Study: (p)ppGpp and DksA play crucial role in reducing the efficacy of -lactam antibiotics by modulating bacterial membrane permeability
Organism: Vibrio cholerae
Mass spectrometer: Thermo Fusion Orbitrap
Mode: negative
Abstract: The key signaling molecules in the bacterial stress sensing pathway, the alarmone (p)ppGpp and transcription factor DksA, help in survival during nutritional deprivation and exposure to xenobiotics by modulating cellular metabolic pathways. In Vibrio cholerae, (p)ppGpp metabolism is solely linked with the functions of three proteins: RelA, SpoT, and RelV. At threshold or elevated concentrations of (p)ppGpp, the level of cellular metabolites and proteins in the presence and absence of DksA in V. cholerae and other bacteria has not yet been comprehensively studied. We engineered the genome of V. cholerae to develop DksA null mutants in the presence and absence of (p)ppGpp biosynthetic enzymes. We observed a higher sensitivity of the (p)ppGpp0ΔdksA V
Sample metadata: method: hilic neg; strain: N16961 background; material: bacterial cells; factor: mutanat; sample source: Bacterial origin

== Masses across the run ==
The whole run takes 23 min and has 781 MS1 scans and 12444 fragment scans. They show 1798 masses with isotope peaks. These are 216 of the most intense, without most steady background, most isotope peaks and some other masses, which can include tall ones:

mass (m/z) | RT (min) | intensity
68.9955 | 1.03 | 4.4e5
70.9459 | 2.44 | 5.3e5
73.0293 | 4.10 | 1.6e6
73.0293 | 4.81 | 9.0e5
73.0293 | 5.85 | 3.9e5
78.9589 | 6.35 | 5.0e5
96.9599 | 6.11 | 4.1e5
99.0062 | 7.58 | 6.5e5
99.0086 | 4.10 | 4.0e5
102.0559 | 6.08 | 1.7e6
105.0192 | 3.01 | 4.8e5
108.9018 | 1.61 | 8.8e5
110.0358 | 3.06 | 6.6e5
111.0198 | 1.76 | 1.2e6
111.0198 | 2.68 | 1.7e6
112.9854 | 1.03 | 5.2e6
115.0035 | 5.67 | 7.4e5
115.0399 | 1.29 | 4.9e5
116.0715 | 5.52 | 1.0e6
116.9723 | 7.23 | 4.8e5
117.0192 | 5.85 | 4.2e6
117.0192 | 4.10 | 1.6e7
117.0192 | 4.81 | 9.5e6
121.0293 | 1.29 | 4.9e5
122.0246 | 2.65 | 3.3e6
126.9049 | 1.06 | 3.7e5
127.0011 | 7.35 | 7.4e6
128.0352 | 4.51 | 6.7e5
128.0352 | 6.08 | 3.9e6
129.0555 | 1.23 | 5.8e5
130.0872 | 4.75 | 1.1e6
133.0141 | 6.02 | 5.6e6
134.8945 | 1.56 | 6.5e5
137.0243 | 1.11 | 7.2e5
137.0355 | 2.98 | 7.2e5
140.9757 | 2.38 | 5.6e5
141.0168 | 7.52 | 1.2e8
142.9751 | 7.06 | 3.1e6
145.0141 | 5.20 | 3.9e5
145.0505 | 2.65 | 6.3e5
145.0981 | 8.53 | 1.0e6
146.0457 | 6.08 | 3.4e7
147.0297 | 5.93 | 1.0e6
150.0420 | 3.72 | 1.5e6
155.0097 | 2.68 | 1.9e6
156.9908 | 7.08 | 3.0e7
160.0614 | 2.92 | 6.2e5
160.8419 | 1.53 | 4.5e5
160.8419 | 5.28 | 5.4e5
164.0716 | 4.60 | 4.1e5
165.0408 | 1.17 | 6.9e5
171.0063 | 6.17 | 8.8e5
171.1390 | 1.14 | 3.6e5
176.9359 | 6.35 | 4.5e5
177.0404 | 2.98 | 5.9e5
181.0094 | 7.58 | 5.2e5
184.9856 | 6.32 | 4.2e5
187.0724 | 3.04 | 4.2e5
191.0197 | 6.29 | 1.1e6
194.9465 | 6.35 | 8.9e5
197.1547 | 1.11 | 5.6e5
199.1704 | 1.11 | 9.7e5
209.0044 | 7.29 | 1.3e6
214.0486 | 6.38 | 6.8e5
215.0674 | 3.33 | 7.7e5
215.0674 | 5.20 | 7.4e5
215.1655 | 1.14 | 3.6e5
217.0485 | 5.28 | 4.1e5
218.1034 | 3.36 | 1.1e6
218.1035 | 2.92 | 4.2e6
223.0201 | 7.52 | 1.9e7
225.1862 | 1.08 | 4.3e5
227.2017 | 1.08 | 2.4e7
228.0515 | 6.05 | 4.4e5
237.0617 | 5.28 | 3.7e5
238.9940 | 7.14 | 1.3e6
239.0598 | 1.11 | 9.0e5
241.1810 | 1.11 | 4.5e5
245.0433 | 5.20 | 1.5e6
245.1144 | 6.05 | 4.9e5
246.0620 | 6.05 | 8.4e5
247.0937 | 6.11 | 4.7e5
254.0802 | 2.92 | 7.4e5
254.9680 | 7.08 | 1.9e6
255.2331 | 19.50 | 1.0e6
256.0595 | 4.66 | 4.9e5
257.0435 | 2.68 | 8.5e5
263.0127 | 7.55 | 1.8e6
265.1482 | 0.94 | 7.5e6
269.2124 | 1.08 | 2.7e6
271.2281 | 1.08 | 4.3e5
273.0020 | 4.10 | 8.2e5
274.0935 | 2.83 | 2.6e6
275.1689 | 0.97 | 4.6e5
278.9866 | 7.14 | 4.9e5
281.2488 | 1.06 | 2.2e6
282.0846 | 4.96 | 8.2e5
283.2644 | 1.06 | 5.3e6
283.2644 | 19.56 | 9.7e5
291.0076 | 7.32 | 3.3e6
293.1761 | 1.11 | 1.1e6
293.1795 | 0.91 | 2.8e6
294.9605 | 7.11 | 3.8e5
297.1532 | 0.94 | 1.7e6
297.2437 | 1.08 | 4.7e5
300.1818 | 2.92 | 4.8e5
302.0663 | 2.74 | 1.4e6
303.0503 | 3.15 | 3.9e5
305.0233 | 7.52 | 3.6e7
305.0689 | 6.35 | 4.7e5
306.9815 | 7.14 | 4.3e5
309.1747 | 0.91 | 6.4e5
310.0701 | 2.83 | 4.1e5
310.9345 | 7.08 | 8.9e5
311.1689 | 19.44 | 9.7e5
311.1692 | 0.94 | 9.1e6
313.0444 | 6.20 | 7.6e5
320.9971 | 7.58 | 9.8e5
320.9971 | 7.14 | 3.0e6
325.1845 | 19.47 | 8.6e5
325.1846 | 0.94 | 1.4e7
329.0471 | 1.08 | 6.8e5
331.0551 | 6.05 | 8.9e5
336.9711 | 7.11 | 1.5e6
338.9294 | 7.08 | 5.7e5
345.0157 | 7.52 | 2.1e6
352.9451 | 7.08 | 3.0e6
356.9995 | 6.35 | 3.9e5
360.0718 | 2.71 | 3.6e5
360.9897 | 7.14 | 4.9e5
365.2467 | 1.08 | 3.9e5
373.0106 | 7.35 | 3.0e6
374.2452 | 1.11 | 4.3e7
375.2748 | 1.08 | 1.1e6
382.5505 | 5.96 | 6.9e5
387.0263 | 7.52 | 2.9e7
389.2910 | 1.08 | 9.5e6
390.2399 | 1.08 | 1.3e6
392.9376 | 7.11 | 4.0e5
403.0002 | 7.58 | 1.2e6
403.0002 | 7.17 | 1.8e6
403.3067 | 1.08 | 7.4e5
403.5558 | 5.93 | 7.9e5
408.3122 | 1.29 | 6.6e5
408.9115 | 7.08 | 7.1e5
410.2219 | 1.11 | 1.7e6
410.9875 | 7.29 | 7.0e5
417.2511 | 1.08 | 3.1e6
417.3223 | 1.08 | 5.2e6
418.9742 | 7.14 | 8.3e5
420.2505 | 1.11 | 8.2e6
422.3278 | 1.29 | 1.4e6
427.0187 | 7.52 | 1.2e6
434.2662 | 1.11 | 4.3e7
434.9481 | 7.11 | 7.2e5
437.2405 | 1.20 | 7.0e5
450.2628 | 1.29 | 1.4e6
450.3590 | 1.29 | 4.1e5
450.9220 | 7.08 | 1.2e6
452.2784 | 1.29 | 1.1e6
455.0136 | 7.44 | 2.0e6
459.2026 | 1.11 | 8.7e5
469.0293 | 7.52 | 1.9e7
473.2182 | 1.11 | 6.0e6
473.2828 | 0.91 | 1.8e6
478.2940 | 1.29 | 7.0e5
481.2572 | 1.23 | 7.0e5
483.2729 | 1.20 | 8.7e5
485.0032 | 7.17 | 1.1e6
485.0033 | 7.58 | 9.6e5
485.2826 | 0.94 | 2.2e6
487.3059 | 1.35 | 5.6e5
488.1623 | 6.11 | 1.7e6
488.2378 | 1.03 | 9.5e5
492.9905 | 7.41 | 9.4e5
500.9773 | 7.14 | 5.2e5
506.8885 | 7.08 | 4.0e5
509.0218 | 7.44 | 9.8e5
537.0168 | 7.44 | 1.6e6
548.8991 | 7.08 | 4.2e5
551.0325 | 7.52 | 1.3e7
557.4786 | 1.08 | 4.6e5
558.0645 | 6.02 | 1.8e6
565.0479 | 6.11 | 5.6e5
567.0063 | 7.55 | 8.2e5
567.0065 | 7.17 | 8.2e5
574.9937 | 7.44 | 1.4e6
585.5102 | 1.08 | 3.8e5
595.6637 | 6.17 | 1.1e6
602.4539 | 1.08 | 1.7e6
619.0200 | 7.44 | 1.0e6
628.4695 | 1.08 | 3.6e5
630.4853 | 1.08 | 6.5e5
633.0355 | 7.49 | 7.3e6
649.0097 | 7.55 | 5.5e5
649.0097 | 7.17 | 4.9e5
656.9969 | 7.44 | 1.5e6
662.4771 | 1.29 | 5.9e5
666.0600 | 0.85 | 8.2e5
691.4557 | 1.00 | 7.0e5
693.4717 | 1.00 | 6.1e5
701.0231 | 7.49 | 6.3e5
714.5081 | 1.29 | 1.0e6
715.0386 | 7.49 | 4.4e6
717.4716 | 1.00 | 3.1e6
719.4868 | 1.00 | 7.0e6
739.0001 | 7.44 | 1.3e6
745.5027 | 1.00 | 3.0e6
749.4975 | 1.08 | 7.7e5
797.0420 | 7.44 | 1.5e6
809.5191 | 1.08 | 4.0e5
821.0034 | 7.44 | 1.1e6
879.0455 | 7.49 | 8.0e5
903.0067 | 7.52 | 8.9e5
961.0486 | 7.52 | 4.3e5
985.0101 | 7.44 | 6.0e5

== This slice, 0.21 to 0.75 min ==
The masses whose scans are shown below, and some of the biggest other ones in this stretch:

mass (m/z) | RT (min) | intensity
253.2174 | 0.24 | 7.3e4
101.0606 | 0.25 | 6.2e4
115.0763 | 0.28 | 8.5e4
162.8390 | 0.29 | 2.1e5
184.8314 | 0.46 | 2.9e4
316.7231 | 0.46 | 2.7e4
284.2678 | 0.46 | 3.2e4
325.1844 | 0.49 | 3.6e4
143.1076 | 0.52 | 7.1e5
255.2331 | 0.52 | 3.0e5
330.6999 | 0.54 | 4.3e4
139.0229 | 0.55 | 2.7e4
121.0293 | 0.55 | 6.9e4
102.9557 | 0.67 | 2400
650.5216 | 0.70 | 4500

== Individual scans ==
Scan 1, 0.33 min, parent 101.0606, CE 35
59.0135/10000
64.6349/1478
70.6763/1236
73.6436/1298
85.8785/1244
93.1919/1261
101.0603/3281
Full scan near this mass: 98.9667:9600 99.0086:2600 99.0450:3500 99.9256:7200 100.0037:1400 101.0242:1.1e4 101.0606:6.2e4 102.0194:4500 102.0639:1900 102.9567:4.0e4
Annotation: Ion C5H9O2-, likely [M-H]- of C5H10O2; structure open. This scan alone may not settle the call. Confidence 0.81.
Fragment ions: 101.0603 precursor | 59.0135 C2H3O2- (loss of C3H6)

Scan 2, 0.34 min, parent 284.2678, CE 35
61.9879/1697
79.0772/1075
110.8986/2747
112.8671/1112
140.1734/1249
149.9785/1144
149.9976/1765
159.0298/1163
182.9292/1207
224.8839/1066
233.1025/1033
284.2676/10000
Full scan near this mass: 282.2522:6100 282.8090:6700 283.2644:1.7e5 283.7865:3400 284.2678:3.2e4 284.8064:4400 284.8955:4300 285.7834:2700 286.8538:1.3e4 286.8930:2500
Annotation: Tentative composition C18H35O2-. The selected precursor is its M+1 isotope peak.

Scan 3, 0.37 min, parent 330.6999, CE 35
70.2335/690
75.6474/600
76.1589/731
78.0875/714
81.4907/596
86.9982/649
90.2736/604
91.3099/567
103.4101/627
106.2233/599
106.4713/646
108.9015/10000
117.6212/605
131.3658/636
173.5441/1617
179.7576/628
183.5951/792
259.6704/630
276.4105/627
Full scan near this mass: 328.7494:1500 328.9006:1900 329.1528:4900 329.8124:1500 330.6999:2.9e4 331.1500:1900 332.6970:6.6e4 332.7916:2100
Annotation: Likely inorganic or metal-containing ion. This scan alone may not settle the call. Confidence 0.78.

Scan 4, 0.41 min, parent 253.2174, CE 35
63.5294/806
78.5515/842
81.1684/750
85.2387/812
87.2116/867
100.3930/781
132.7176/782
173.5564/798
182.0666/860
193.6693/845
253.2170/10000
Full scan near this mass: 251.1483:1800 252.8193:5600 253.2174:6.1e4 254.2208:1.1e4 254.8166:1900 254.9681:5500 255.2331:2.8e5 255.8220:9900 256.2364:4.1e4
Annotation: Tentative composition C16H29O2-. This scan alone may not settle the call.

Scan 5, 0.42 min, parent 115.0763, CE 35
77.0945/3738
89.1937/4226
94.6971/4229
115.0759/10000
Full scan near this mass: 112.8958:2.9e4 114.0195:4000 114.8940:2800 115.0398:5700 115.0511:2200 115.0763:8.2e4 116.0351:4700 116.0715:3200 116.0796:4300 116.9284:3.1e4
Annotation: Tentative composition C6H11O2-. This scan alone may not settle the call. Much of the strong signal is not assigned to this ion.

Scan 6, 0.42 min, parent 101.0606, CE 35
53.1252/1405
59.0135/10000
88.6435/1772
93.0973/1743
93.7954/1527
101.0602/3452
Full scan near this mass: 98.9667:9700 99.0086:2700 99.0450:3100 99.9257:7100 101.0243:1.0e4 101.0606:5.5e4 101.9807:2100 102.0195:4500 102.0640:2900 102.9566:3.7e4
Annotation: Ion C5H9O2-, likely [M-H]- of C5H10O2; structure open. This scan alone may not settle the call. Confidence 0.72.
Fragment ions: 101.0602 precursor | 59.0135 C2H3O2- (loss of C3H6)
Ranked candidates for C5H10O2 [M-H]-: Propyl acetate, CCCOC(C)=O, p=0.14 | Isopropyl acetate, CC(=O)OC(C)C, p=0.07 | Methyl butyrate, CCCC(=O)OC, p=0.04 | Tetrahydrofurfuryl alcohol, OCC1CCCO1, p=0.04 | not listed, p=0.71

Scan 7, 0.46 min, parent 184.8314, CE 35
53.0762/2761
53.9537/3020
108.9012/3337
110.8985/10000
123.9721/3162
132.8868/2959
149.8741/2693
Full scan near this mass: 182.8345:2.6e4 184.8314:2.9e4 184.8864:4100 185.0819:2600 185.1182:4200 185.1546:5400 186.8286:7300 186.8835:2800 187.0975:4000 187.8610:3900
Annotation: Likely inorganic or metal-containing ion. Confidence 0.65.

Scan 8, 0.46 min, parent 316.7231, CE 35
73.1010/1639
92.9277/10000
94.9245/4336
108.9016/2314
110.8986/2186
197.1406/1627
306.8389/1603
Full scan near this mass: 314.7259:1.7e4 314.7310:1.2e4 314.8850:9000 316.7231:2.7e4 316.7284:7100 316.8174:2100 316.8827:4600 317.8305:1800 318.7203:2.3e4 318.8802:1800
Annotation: Likely inorganic or metal-containing ion. Confidence 0.80.

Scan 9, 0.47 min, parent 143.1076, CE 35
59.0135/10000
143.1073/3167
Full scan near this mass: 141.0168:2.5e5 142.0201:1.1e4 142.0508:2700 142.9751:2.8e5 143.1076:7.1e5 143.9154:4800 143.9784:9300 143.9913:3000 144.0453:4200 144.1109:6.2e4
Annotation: Ion C8H15O2-, likely [M-H]- of C8H16O2; structure open. Confidence 0.76.
Fragment ions: 143.1073 precursor | 59.0135 C2H3O2- (loss of C6H12)
Ranked candidates for C8H16O2 [M-H]-: Hexyl acetate, CCCCCCOC(C)=O, p=0.25 | not listed, p=0.75

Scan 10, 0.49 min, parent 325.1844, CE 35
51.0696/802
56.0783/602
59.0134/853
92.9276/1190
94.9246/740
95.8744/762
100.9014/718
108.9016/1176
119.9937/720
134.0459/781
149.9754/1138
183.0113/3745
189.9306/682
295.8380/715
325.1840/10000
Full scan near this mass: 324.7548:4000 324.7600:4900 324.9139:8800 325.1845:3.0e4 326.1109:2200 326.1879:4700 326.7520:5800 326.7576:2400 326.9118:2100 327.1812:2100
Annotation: Tentative composition C18H29O3S-. This scan alone may not settle the call.

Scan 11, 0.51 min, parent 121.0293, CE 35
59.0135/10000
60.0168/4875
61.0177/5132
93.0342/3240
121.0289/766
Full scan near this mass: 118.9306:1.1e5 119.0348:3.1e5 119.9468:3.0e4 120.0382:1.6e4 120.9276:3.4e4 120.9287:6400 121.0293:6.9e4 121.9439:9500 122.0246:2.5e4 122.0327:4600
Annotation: Ion C7H5O2-, likely [M-H]- of C7H6O2; structure open.

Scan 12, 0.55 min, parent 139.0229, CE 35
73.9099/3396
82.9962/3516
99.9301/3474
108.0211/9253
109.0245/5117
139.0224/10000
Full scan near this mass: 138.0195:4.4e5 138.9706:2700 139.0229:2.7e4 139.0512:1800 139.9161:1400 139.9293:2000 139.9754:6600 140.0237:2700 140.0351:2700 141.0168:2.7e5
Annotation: The ion is C6H4NO3-. The selected precursor is its M+1 isotope peak.

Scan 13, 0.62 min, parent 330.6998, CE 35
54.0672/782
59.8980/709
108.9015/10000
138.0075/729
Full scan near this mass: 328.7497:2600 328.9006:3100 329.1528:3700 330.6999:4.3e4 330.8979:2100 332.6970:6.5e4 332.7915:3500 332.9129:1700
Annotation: Likely inorganic or metal-containing ion. Confidence 0.65.

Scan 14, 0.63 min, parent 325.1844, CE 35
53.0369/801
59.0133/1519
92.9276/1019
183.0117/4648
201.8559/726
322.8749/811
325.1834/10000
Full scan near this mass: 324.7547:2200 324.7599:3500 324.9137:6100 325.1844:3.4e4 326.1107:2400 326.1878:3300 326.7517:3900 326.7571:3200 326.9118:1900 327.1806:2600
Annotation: Tentative composition C18H29O3S-. Confidence 0.58.
Fragment ions: 325.1834 precursor | 183.0117 C8H7O3S- (loss of C10H22) | 59.0133 C2H3O2-
Ranked candidates for C18H30O3S [M-H]-: Dodecylbenzenesulfonic acid, CCCCCCCCCCCCc1ccc(S(=O)(=O)O)cc1, p=0.26 | 2-dodecylbenzenesulfonic acid, CCCCCCCCCCCCc1ccccc1S(=O)(=O)O, p=0.05 | 4-dodecan-3-ylbenzenesulfonic acid, CCCCCCCCCC(CC)c1ccc(S(=O)(=O)O)cc1, p=0.04 | not listed, p=0.65

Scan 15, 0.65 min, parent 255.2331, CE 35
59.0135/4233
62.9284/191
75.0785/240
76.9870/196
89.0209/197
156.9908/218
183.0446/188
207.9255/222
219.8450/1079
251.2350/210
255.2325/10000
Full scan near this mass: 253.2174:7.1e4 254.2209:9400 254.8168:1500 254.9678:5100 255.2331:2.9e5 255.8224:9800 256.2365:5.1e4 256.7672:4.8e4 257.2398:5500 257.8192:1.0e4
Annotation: The ion is C16H31O2-. This scan alone may not settle the call. Confidence 0.96.
Fragment ions: 255.2325 precursor | 59.0135 C2H3O2- (loss of C14H28)
Ranked candidates for C16H32O2 [M-H]-: tetradecan-2-yl acetate, CCCCCCCCCCCCC(C)OC(C)=O, p=0.08 | Tetradecyl acetate, CCCCCCCCCCCCCCOC(C)=O, p=0.05 | tetradecan-6-yl acetate, CCCCCCCCC(CCCCC)OC(C)=O, p=0.05 | tetradecan-7-yl acetate, CCCCCCCC(CCCCCC)OC(C)=O, p=0.05 | not listed, p=0.77

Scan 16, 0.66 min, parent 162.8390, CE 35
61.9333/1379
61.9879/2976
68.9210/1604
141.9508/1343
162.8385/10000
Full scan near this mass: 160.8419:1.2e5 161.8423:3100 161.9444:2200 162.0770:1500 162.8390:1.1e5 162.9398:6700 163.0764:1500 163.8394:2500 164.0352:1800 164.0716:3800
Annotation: Likely inorganic or metal-containing ion. Confidence 0.65.

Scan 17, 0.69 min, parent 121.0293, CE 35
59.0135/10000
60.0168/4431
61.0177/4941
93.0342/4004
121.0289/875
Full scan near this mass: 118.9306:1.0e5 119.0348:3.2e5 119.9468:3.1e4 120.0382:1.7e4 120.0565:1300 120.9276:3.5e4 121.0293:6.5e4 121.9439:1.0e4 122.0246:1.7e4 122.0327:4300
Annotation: Ion C7H5O2-, likely [M-H]- of C7H6O2; structure open.

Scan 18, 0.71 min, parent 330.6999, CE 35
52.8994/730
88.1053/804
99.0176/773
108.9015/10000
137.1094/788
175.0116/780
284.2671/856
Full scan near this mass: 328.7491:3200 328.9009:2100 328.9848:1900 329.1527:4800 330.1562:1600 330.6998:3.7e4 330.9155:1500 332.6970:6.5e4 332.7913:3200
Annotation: Likely inorganic or metal-containing ion. This scan alone may not settle the call. Confidence 0.78.

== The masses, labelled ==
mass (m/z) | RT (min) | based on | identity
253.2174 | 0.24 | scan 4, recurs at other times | tentatively C16H29O2- (perhaps background, or a peak's tail)
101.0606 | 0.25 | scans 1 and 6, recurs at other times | probably C5H10O2 [M-H]- (perhaps background, or a peak's tail)
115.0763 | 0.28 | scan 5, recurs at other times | tentatively C6H11O2- (the spectrum may be mixed) (perhaps background, or a peak's tail)
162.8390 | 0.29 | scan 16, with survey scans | probably an isotope peak of 160.8419
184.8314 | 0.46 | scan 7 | probably an inorganic or metal-containing ion
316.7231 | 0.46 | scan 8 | probably an inorganic or metal-containing ion
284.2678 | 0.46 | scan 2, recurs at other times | perhaps an isotope peak of C18H35O2- (perhaps background, or a peak's tail)
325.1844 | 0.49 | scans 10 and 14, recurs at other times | tentatively C18H29O3S- (perhaps background, or a peak's tail)
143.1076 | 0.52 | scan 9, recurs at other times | probably C8H16O2 [M-H]- (perhaps background, or a peak's tail)
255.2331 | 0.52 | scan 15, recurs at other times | probably C16H31O2- (perhaps background, or a peak's tail)
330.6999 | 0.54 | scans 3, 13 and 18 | probably an inorganic or metal-containing ion
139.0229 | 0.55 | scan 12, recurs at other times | perhaps an isotope peak of C6H4NO3- (perhaps background, or a peak's tail)
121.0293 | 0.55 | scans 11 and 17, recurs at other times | probably C7H6O2 [M-H]- (perhaps background, or a peak's tail)
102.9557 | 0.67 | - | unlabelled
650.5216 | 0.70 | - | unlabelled